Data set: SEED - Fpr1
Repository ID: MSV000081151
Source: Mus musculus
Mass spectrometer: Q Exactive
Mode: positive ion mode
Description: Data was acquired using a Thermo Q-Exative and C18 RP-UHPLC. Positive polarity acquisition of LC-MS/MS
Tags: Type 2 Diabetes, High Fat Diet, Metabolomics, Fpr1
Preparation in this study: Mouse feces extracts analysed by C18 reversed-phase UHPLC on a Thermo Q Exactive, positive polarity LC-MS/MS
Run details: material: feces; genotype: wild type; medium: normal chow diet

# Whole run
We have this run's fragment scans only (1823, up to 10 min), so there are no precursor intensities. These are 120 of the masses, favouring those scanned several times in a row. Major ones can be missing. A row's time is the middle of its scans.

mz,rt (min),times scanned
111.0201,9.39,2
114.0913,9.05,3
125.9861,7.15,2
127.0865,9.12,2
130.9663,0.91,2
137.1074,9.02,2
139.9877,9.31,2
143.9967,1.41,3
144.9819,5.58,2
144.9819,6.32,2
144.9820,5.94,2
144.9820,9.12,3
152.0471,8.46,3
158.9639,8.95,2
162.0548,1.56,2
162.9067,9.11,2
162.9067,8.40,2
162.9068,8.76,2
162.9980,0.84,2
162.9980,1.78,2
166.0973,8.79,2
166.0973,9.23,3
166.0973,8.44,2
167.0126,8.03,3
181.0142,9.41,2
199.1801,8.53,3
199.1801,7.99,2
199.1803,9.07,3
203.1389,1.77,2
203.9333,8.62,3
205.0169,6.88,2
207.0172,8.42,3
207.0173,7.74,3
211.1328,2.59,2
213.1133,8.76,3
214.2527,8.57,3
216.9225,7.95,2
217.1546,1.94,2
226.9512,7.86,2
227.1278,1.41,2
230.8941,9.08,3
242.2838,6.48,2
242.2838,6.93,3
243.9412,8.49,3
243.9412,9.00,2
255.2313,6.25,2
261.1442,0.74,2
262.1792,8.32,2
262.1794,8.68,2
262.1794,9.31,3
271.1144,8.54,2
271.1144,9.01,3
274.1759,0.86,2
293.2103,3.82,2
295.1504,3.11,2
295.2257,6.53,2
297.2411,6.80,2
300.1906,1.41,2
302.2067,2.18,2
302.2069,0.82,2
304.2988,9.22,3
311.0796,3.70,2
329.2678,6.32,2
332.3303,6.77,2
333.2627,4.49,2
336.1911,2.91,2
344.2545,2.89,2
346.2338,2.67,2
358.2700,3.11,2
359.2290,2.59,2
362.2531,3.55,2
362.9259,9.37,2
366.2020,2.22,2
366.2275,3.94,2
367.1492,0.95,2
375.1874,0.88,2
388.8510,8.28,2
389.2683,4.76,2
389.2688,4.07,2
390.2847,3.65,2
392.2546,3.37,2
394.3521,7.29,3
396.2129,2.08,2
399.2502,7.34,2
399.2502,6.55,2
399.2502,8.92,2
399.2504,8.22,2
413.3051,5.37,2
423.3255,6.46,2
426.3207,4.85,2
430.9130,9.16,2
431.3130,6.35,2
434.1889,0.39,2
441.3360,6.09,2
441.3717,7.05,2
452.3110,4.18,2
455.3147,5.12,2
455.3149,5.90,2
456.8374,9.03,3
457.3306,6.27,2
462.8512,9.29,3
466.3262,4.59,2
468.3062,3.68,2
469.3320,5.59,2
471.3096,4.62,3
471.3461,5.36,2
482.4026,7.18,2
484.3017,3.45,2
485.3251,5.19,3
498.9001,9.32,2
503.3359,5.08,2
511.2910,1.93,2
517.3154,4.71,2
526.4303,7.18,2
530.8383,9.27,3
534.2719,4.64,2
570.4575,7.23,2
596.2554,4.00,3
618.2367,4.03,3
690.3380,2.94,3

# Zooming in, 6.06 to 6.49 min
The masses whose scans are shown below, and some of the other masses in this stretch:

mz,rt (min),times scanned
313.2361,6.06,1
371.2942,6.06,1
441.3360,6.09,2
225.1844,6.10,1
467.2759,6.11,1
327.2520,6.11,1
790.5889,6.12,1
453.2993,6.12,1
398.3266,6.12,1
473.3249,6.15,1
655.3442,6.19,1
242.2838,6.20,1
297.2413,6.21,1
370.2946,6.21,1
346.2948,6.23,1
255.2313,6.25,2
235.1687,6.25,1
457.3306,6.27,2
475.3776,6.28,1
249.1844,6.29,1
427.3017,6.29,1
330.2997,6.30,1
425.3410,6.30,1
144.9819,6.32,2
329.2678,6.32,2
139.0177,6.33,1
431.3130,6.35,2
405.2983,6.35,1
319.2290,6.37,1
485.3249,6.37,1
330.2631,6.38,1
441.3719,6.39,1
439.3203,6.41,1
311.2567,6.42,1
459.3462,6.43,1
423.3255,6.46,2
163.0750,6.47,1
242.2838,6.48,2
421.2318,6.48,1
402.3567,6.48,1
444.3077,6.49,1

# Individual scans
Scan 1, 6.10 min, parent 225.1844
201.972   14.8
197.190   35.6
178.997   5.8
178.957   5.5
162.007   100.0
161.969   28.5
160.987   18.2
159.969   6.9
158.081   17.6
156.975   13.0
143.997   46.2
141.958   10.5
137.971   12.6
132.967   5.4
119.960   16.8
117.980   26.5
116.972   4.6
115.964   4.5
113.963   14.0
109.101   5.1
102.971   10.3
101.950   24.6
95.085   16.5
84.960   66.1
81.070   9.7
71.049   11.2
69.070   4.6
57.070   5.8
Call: Best ion formula, uncertain: C14H25O2+. This spectrum alone may not be enough to confirm it. Some main peaks are unassigned, so the spectrum may be mixed.

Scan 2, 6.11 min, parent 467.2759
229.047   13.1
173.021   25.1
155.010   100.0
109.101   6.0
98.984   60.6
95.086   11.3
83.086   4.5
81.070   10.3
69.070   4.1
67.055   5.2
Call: The ion is C22H44O8P+. Confidence 0.99. Class: Glycerophospholipids.
Peaks:
  67.055 C5H7+
  69.070 C5H9+
  81.070 C6H9+
  83.086 C6H11+
  95.086 C7H11+
  98.984 H4O4P+
  109.101 C8H13+
  155.010 C3H8O5P+
  173.021 C3H10O6P+
  229.047 C6H14O7P+

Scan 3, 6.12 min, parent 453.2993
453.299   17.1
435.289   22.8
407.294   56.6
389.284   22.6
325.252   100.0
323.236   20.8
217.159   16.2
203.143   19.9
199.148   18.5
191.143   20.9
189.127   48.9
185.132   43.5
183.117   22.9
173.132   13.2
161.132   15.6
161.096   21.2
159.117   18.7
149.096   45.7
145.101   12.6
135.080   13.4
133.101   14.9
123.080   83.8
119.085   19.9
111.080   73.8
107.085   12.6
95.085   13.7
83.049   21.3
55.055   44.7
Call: Likely formula C29H40O4 ([M+H]+, ion C29H41O4+). Confidence 0.88.
Peaks:
  55.055 C4H7+
  83.049 C5H7O+
  95.085 C7H11+
  107.085 C8H11+
  111.080 C7H11O+
  119.085 C9H11+
  123.080 C8H11O+
  133.101 C10H13+
  135.080 C9H11O+
  145.101 C11H13+
  149.096 C10H13O+
  159.117 C12H15+
  161.096 C11H13O+
  161.132 C12H17+
  173.132 C13H17+
  183.117 C14H15+
  185.132 C14H17+
  189.127 C13H17O+
  191.143 C13H19O+
  199.148 C15H19+
  203.143 C14H19O+
  217.159 C15H21O+
  323.236 C23H31O+
  325.252 C23H33O+
  389.284 C28H37O+ (CH2O2 + H2O lost)
  407.294 C28H39O2+ (CH2O2 lost)
  435.289 C29H39O3+ (H2O lost)
  453.299 C29H41O4+ precursor

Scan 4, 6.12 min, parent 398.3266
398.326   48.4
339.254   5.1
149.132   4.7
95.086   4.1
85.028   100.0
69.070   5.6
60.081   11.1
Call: acylcarnitine; CAR 16:1; C23H43NO4; [M+H]+.
Peaks:
  60.081 C3H10N+
  69.070 C5H9+
  85.028 C4H5O2+
  95.086 C7H11+
  149.132 C11H17+
  339.254 C20H35O4+ (C3H9N lost)
  398.326 C23H44NO4+ precursor

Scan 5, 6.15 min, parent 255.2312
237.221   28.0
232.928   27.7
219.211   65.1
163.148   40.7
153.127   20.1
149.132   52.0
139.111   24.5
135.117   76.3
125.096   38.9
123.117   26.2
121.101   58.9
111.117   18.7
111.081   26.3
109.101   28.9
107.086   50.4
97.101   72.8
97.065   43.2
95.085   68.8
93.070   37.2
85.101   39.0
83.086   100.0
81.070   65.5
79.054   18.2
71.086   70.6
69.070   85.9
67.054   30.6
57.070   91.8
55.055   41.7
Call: The ion is C16H31O2+. Confidence 1.00. Class: Fatty Acyls.
Peaks:
  55.055 C4H7+
  57.070 C4H9+
  67.054 C5H7+
  69.070 C5H9+
  71.086 C5H11+
  79.054 C6H7+
  81.070 C6H9+
  83.086 C6H11+
  85.101 C6H13+
  93.070 C7H9+
  95.085 C7H11+
  97.065 C6H9O+
  97.101 C7H13+
  107.086 C8H11+
  109.101 C8H13+
  111.081 C7H11O+
  111.117 C8H15+
  121.101 C9H13+
  123.117 C9H15+
  125.096 C8H13O+
  135.117 C10H15+
  139.111 C9H15O+
  153.127 C10H17O+
  219.211 C16H27+ (2 H2O lost)
  237.221 C16H29O+ (H2O lost)

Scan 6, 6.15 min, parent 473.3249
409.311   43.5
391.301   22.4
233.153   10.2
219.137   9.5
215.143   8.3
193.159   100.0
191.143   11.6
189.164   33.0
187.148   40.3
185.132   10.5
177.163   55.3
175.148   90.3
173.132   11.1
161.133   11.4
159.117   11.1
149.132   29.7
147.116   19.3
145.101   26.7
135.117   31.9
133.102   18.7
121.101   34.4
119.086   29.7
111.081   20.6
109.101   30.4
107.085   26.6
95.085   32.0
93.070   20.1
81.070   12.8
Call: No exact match. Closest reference: a known compound, C=C(C)C1CCC2(C(=O)O)CCC3(C)C(CCC4C5(C)CCC(=O)C(C)(C)C5C(O)CC43C)C12 ([M+H]+ 471.3469), shifted by +1.9793 (+O -CH2). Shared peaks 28, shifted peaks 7. Ion C29H45O5+, neutral C29H44O5. The scaffold is a hypothesis.
Peaks:
  81.070 C6H9+
  93.070 C7H9+
  95.085 C7H11+
  107.085 C8H11+
  109.101 C8H13+
  111.081 C7H11O+
  119.086 C9H11+
  121.101 C9H13+
  133.102 C10H13+
  135.117 C10H15+
  145.101 C11H13+
  147.116 C11H15+
  149.132 C11H17+
  159.117 C12H15+
  161.133 C12H17+
  173.132 C13H17+
  175.148 C13H19+
  177.163 C13H21+
  185.132 C14H17+
  187.148 C14H19+
  189.164 C14H21+
  191.143 C13H19O+
  193.159 C13H21O+
  215.143 C15H19O+
  219.137 C14H19O2+
  233.153 C15H21O2+
  391.301 C28H39O+
  409.311 C28H41O2+ (CH2O2 + H2O lost)

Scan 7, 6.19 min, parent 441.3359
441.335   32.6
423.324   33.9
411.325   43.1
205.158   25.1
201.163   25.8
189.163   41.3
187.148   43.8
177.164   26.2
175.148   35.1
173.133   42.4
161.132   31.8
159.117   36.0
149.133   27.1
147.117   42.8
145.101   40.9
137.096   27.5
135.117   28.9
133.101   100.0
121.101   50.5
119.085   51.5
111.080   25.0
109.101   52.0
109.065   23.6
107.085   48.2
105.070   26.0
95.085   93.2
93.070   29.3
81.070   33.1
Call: Level 3: related to the [M+H-H2O]+ ion of Asiatic Acid, CC1CCC2(C(=O)O)CCC3(C)C(=CCC4C5(C)CC(O)C(O)C(C)(CO)C5CCC43C)C2C1C, with -CH2O (-30.0106 Da). (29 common, 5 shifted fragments) Ion formula C29H45O3+. The link is tentative.
Peaks:
  81.070 C6H9+
  93.070 C7H9+
  95.085 C7H11+
  105.070 C8H9+
  107.085 C8H11+
  109.101 C8H13+
  119.085 C9H11+
  121.101 C9H13+
  133.101 C10H13+
  135.117 C10H15+
  145.101 C11H13+
  147.117 C11H15+
  149.133 C11H17+
  159.117 C12H15+
  161.132 C12H17+
  173.133 C13H17+
  175.148 C13H19+
  177.164 C13H21+
  187.148 C14H19+
  189.163 C14H21+
  201.163 C15H21+
  205.158 C14H21O+
  423.324 C29H43O2+ (H2O lost)
  441.335 C29H45O3+ precursor

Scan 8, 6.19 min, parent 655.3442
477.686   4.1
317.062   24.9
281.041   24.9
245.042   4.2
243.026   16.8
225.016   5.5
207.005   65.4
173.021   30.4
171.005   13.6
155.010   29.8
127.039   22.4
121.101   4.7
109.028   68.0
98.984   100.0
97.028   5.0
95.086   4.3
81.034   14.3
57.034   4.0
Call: Tentatively the lipid PI 21:1 (C30H55O13P, [M+H]+). Confidence 0.56.
Peaks:
  57.034 C3H5O+
  81.034 C5H5O+
  95.086 C7H11+
  97.028 C5H5O2+
  98.984 H4O4P+
  109.028 C6H5O2+
  121.101 C9H13+
  127.039 C6H7O3+
  155.010 C3H8O5P+
  171.005 C3H8O6P+
  173.021 C3H10O6P+
  207.005 C6H8O6P+
  225.016 C6H10O7P+
  243.026 C6H12O8P+
  245.042 C6H14O8P+
  281.041 C9H14O8P+
  317.062 C9H18O10P+

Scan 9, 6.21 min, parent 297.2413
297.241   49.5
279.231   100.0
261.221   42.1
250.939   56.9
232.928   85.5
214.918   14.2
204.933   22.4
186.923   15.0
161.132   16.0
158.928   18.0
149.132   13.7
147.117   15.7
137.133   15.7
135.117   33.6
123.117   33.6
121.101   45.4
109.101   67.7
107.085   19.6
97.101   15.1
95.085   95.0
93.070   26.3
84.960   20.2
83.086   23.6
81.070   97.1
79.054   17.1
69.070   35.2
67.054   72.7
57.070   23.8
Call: The ion is C18H33O3+. Confidence 1.00.
Peaks:
  57.070 C4H9+
  67.054 C5H7+
  69.070 C5H9+
  79.054 C6H7+
  81.070 C6H9+
  83.086 C6H11+
  93.070 C7H9+
  95.085 C7H11+
  97.101 C7H13+
  107.085 C8H11+
  109.101 C8H13+
  121.101 C9H13+
  123.117 C9H15+
  135.117 C10H15+
  137.133 C10H17+
  147.117 C11H15+
  149.132 C11H17+
  161.132 C12H17+
  261.221 C18H29O+ (2 H2O lost)
  279.231 C18H31O2+ (H2O lost)
  297.241 C18H33O3+ precursor

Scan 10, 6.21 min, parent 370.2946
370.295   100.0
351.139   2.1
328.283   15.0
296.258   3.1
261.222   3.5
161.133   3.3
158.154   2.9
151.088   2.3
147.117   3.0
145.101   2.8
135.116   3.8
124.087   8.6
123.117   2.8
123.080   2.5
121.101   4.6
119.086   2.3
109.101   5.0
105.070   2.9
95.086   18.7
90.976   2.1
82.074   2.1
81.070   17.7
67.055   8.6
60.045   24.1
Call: Best ion formula, uncertain: C21H40NO4+. Confidence 0.57.
Peaks:
  60.045 C2H6NO+
  67.055 C5H7+
  81.070 C6H9+
  95.086 C7H11+
  105.070 C8H9+
  109.101 C8H13+
  119.086 C9H11+
  121.101 C9H13+
  123.080 C8H11O+
  123.117 C9H15+
  135.116 C10H15+
  145.101 C11H13+
  147.117 C11H15+
  158.154 C9H20NO+
  161.133 C12H17+
  261.222 C18H29O+
  296.258 C18H34NO2+ (C3H6O2 lost)
  328.283 C19H38NO3+ (C2H2O lost)
  370.295 C21H40NO4+ precursor

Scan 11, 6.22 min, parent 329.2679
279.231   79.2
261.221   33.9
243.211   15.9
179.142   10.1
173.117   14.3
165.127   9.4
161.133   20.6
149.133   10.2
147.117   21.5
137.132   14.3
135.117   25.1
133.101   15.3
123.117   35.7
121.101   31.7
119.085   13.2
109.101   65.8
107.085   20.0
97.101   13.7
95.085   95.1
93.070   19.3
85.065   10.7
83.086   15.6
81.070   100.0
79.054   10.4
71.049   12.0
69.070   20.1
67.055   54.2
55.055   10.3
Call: Likely formula C19H36O4 ([M+H]+, ion C19H37O4+). Confidence 0.87.
Peaks:
  55.055 C4H7+
  67.055 C5H7+
  69.070 C5H9+
  71.049 C4H7O+
  79.054 C6H7+
  81.070 C6H9+
  83.086 C6H11+
  85.065 C5H9O+
  93.070 C7H9+
  95.085 C7H11+
  97.101 C7H13+
  107.085 C8H11+
  109.101 C8H13+
  119.085 C9H11+
  121.101 C9H13+
  123.117 C9H15+
  133.101 C10H13+
  135.117 C10H15+
  137.132 C10H17+
  147.117 C11H15+
  149.133 C11H17+
  161.133 C12H17+
  165.127 C11H17O+
  173.117 C9H17O3+
  179.142 C12H19O+
  243.211 C18H27+
  261.221 C18H29O+
  279.231 C18H31O2+

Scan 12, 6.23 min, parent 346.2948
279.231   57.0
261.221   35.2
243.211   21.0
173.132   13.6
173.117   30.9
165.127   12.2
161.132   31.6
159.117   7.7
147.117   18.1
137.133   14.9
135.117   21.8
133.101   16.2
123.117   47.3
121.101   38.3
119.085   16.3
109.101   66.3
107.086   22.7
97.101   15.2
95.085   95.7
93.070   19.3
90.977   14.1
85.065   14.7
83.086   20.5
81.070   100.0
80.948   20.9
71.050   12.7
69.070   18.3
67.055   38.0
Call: Likely formula C19H36O4 ([M+NH4]+, ion C19H40NO4+). Confidence 0.93.
Peaks:
  67.055 C5H7+
  69.070 C5H9+
  71.050 C4H7O+
  81.070 C6H9+
  83.086 C6H11+
  85.065 C5H9O+
  93.070 C7H9+
  95.085 C7H11+
  97.101 C7H13+
  107.086 C8H11+
  109.101 C8H13+
  119.085 C9H11+
  121.101 C9H13+
  123.117 C9H15+
  133.101 C10H13+
  135.117 C10H15+
  137.133 C10H17+
  147.117 C11H15+
  159.117 C12H15+
  161.132 C12H17+
  165.127 C11H17O+
  173.117 C9H17O3+
  173.132 C13H17+
  243.211 C18H27+
  261.221 C18H29O+
  279.231 C18H31O2+

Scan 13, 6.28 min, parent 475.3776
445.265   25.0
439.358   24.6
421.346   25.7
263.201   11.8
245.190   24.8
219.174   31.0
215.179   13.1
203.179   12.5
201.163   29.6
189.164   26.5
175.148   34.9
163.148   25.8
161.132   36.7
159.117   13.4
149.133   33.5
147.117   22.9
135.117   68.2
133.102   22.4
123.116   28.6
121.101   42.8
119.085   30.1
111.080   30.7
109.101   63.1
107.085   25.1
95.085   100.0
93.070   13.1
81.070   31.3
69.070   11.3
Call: The ion is C30H51O4+. Confidence 1.00. Class: Prenol lipids.
Peaks:
  69.070 C5H9+
  81.070 C6H9+
  93.070 C7H9+
  95.085 C7H11+
  107.085 C8H11+
  109.101 C8H13+
  111.080 C7H11O+
  119.085 C9H11+
  121.101 C9H13+
  123.116 C9H15+
  133.102 C10H13+
  135.117 C10H15+
  147.117 C11H15+
  149.133 C11H17+
  159.117 C12H15+
  161.132 C12H17+
  163.148 C12H19+
  175.148 C13H19+
  189.164 C14H21+
  201.163 C15H21+
  203.179 C15H23+
  215.179 C16H23+
  219.174 C15H23O+
  245.190 C17H25O+
  263.201 C17H27O2+
  421.346 C30H45O+ (3 H2O lost)
  439.358 C30H47O2+ (2 H2O lost)

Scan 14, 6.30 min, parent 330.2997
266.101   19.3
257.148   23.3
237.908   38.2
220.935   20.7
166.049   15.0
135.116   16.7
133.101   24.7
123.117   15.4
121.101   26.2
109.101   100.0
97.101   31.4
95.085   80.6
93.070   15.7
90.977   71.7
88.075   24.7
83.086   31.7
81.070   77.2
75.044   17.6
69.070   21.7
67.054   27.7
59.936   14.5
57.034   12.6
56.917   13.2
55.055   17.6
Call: The ion is C19H40NO3+. Confidence 0.96.
Peaks:
  55.055 C4H7+
  57.034 C3H5O+
  67.054 C5H7+
  69.070 C5H9+
  75.044 C3H7O2+
  81.070 C6H9+
  83.086 C6H11+
  93.070 C7H9+
  95.085 C7H11+
  97.101 C7H13+
  109.101 C8H13+
  121.101 C9H13+
  123.117 C9H15+
  133.101 C10H13+
  135.116 C10H15+

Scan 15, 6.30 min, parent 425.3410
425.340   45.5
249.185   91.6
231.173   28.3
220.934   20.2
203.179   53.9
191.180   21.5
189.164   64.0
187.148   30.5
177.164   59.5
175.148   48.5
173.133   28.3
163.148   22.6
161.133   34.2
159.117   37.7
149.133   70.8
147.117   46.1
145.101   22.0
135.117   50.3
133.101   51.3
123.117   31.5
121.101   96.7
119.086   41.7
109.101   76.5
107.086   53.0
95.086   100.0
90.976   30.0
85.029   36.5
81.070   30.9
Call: The ion is C29H45O2+. Confidence 0.90.
Peaks:
  81.070 C6H9+
  85.029 C4H5O2+
  95.086 C7H11+
  107.086 C8H11+
  109.101 C8H13+
  119.086 C9H11+
  121.101 C9H13+
  123.117 C9H15+
  133.101 C10H13+
  135.117 C10H15+
  145.101 C11H13+
  147.117 C11H15+
  149.133 C11H17+
  159.117 C12H15+
  161.133 C12H17+
  163.148 C12H19+
  173.133 C13H17+
  175.148 C13H19+
  177.164 C13H21+
  187.148 C14H19+
  189.164 C14H21+
  191.180 C14H23+
  203.179 C15H23+
  231.173 C16H23O+
  249.185 C16H25O2+
  425.340 C29H45O2+ precursor

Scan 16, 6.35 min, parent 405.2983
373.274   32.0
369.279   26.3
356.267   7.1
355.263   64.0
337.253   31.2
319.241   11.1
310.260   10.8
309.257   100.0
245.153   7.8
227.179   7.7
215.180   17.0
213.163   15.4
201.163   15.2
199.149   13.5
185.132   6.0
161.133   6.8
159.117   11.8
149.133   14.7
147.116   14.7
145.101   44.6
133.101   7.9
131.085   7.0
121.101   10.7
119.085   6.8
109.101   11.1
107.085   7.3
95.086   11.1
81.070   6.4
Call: [M+H]+, C25H40O4, C12CC(=O)C3(C)C(C(C)CCC(=O)OC)CCC3C1CCC1CC(O)CCC12C, methyl (3alpha)-3-hydroxy-12-oxocholan-24-oate [level 2]. Compound class: Lipids and lipid-like molecules > Steroids and steroid derivatives.
Peaks:
  81.070 C6H9+
  95.086 C7H11+
  107.085 C8H11+
  109.101 C8H13+
  119.085 C9H11+
  121.101 C9H13+
  131.085 C10H11+
  133.101 C10H13+
  145.101 C11H13+
  147.116 C11H15+
  149.133 C11H17+
  159.117 C12H15+
  161.133 C12H17+
  185.132 C14H17+
  199.149 C15H19+
  201.163 C15H21+
  213.163 C16H21+
  215.180 C16H23+
  227.179 C17H23+
  245.153 C16H21O2+
  309.257 C23H33+
  319.241 C24H31+
  337.253 C24H33O+
  355.263 C24H35O2+
  369.279 C25H37O2+ (2 H2O lost)
  373.274 C24H37O3+ (CH4O lost)

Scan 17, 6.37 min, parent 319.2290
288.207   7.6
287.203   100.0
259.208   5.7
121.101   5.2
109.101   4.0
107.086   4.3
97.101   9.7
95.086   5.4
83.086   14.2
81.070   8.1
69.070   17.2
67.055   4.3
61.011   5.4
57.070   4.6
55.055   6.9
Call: Losses from the precursor: CH4O to 287.203. Tentative formulas, best first: C17H35O3S+ 0.74. If right, neutral C17H34O3S, [M+H]+. Under C17H35O3S+: fragment formulas: 287.203 C16H31O2S+, 259.208 C15H31OS+, 121.101 C9H13+, 109.101 C8H13+, 107.086 C8H11+, 97.101 C7H13+, 95.086 C7H11+, 83.086 C6H11+, 81.070 C6H9+, 69.070 C5H9+, 67.055 C5H7+, 61.011 C2H5S+, 57.070 C4H9+, 55.055 C4H7+. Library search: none.

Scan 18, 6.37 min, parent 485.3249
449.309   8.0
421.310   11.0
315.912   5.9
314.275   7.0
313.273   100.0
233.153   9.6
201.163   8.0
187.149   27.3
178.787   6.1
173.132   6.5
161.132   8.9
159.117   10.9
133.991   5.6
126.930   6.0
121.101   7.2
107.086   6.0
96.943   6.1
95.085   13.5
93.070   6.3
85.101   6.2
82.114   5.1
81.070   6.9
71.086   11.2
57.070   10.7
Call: The ion is C30H45O5+. Confidence 0.92.
Peaks:
  57.070 C4H9+
  71.086 C5H11+
  81.070 C6H9+
  85.101 C6H13+
  93.070 C7H9+
  95.085 C7H11+
  107.086 C8H11+
  121.101 C9H13+
  159.117 C12H15+
  161.132 C12H17+
  173.132 C13H17+
  187.149 C14H19+
  201.163 C15H21+
  233.153 C15H21O2+
  313.273 C19H37O3+
  421.310 C29H41O2+ (CH2O2 + H2O lost)

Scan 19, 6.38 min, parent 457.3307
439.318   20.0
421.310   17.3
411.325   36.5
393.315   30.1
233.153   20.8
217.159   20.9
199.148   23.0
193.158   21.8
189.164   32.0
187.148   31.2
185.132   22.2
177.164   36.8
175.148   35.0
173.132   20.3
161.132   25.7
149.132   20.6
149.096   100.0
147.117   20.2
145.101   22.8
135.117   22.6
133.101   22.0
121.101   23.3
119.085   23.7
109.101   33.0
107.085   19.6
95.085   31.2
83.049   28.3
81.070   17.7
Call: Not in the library, but it fragments like Betulonic acid (C=C(C)C1CCC2(C(=O)O)CCC3(C)C(CCC4C5(C)CCC(=O)C(C)(C)C5CCC43C)C12) offset by +1.9793 = +O -CH2. (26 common, 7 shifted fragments) Formula C29H44O4, [M+H]+. The formula is firmer than the structure.
Peaks:
  81.070 C6H9+
  83.049 C5H7O+
  95.085 C7H11+
  107.085 C8H11+
  109.101 C8H13+
  119.085 C9H11+
  121.101 C9H13+
  133.101 C10H13+
  135.117 C10H15+
  145.101 C11H13+
  147.117 C11H15+
  149.096 C10H13O+
  149.132 C11H17+
  161.132 C12H17+
  173.132 C13H17+
  175.148 C13H19+
  177.164 C13H21+
  185.132 C14H17+
  187.148 C14H19+
  189.164 C14H21+
  193.158 C13H21O+
  217.159 C15H21O+
  233.153 C15H21O2+
  393.315 C28H41O+ (CH2O2 + H2O lost)
  411.325 C28H43O2+ (CH2O2 lost)
  439.318 C29H43O3+ (H2O lost)

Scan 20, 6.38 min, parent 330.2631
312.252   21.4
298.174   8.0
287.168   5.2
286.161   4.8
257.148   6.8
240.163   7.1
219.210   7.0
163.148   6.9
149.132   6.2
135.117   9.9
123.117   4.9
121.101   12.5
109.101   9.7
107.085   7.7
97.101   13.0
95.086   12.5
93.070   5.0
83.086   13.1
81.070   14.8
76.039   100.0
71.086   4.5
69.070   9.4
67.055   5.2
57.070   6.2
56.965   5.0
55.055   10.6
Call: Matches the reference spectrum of 3-hydroxyhexadecanoyl glycine. Formula C18H35NO4, ion [M+H]+, structure C(CCCCCCCC)CCCCC(O)CC(=O)NCC(=O)O. Chain, branch and double-bond positions are not determined. Belongs to Organic acids and derivatives / Carboxylic acids and derivatives.
Peaks:
  55.055 C4H7+
  57.070 C4H9+
  67.055 C5H7+
  69.070 C5H9+
  71.086 C5H11+
  76.039 C2H6NO2+
  81.070 C6H9+
  83.086 C6H11+
  93.070 C7H9+
  95.086 C7H11+
  97.101 C7H13+
  107.085 C8H11+
  109.101 C8H13+
  121.101 C9H13+
  123.117 C9H15+
  135.117 C10H15+
  149.132 C11H17+
  163.148 C12H19+
  219.210 C16H27+
  312.252 C18H34NO3+ (H2O lost)

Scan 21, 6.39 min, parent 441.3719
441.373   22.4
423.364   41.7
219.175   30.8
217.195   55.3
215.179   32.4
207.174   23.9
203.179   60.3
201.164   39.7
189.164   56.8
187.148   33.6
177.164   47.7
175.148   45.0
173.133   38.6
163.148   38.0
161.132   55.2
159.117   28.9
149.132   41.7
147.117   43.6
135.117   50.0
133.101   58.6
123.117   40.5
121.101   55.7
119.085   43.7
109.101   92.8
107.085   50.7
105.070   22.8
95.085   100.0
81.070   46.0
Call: The ion is C30H49O2+. Confidence 1.00. Class: Prenol lipids.
Peaks:
  81.070 C6H9+
  95.085 C7H11+
  105.070 C8H9+
  107.085 C8H11+
  109.101 C8H13+
  119.085 C9H11+
  121.101 C9H13+
  123.117 C9H15+
  133.101 C10H13+
  135.117 C10H15+
  147.117 C11H15+
  149.132 C11H17+
  159.117 C12H15+
  161.132 C12H17+
  163.148 C12H19+
  173.133 C13H17+
  175.148 C13H19+
  177.164 C13H21+
  187.148 C14H19+
  189.164 C14H21+
  201.164 C15H21+
  203.179 C15H23+
  207.174 C14H23O+
  215.179 C16H23+
  217.195 C16H25+
  219.175 C15H23O+
  423.364 C30H47O+ (H2O lost)
  441.373 C30H49O2+ precursor

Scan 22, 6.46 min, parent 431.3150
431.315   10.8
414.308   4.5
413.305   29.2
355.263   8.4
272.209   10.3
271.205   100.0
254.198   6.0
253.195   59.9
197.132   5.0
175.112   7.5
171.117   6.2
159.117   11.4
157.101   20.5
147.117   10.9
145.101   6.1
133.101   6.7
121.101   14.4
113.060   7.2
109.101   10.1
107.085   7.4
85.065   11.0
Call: The ion is C27H43O4+. Confidence 1.00. Class: Steroids and steroid derivatives.
Peaks:
  85.065 C5H9O+
  107.085 C8H11+
  109.101 C8H13+
  113.060 C6H9O2+
  121.101 C9H13+
  133.101 C10H13+
  145.101 C11H13+
  147.117 C11H15+
  157.101 C12H13+
  159.117 C12H15+
  171.117 C13H15+
  175.112 C12H15O+
  197.132 C15H17+
  253.195 C19H25+
  271.205 C19H27O+
  355.263 C24H35O2+ (C3H8O2 lost)
  413.305 C27H41O3+ (H2O lost)
  431.315 C27H43O4+ precursor

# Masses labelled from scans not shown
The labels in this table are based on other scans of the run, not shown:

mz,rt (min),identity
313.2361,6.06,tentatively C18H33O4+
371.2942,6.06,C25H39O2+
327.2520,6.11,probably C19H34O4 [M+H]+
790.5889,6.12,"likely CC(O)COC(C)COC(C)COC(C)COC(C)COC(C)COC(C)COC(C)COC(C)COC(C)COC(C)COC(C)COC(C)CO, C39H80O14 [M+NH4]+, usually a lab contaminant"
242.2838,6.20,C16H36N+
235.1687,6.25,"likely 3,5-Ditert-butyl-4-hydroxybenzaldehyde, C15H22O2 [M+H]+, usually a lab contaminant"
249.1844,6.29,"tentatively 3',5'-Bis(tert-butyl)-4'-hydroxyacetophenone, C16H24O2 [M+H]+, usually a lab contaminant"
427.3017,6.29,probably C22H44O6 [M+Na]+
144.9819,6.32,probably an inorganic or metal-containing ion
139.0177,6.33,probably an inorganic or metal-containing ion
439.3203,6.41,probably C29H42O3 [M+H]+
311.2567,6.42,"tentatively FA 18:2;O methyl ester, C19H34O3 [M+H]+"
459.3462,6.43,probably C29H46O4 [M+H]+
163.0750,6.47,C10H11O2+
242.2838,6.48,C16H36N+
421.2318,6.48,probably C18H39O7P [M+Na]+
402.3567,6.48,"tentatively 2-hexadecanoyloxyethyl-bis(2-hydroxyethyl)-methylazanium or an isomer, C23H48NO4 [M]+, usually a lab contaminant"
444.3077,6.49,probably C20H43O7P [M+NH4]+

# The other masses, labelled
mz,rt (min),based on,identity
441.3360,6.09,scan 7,C29H45O3+
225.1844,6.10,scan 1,tentatively C14H25O2+ (the spectrum may be mixed)
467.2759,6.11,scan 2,C22H44O8P+
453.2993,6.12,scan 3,probably C29H40O4 [M+H]+
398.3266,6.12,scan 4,"CAR 16:1, C23H43NO4 [M+H]+"
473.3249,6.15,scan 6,probably C29H44O5 [M+H]+
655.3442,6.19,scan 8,"tentatively PI 21:1, C30H55O13P [M+H]+"
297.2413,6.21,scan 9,C18H33O3+
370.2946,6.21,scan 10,tentatively C21H40NO4+
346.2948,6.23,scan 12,probably C19H36O4 [M+NH4]+
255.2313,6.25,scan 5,C16H31O2+
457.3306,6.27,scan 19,probably C29H44O4 [M+H]+
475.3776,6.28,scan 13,C30H51O4+
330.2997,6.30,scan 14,C19H40NO3+
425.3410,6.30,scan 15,C29H45O2+
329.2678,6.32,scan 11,probably C19H36O4 [M+H]+
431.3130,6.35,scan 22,C27H43O4+
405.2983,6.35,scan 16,"putatively methyl (3alpha)-3-hydroxy-12-oxocholan-24-oate, C25H40O4 [M+H]+"
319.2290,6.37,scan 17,unknown
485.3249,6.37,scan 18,C30H45O5+
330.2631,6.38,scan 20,"putatively 3-hydroxyhexadecanoyl glycine or an isomer, C18H35NO4 [M+H]+"
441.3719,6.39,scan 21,C30H49O2+
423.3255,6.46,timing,probably [M+H-2H2O]+ of the molecule that gives 459.3462 (C29H46O4)

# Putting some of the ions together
- At 6.43 min, 2 masses probably come from one molecule, C29H46O4: 459.3462 [M+H]+ and 423.3255 [M+H-2H2O]+.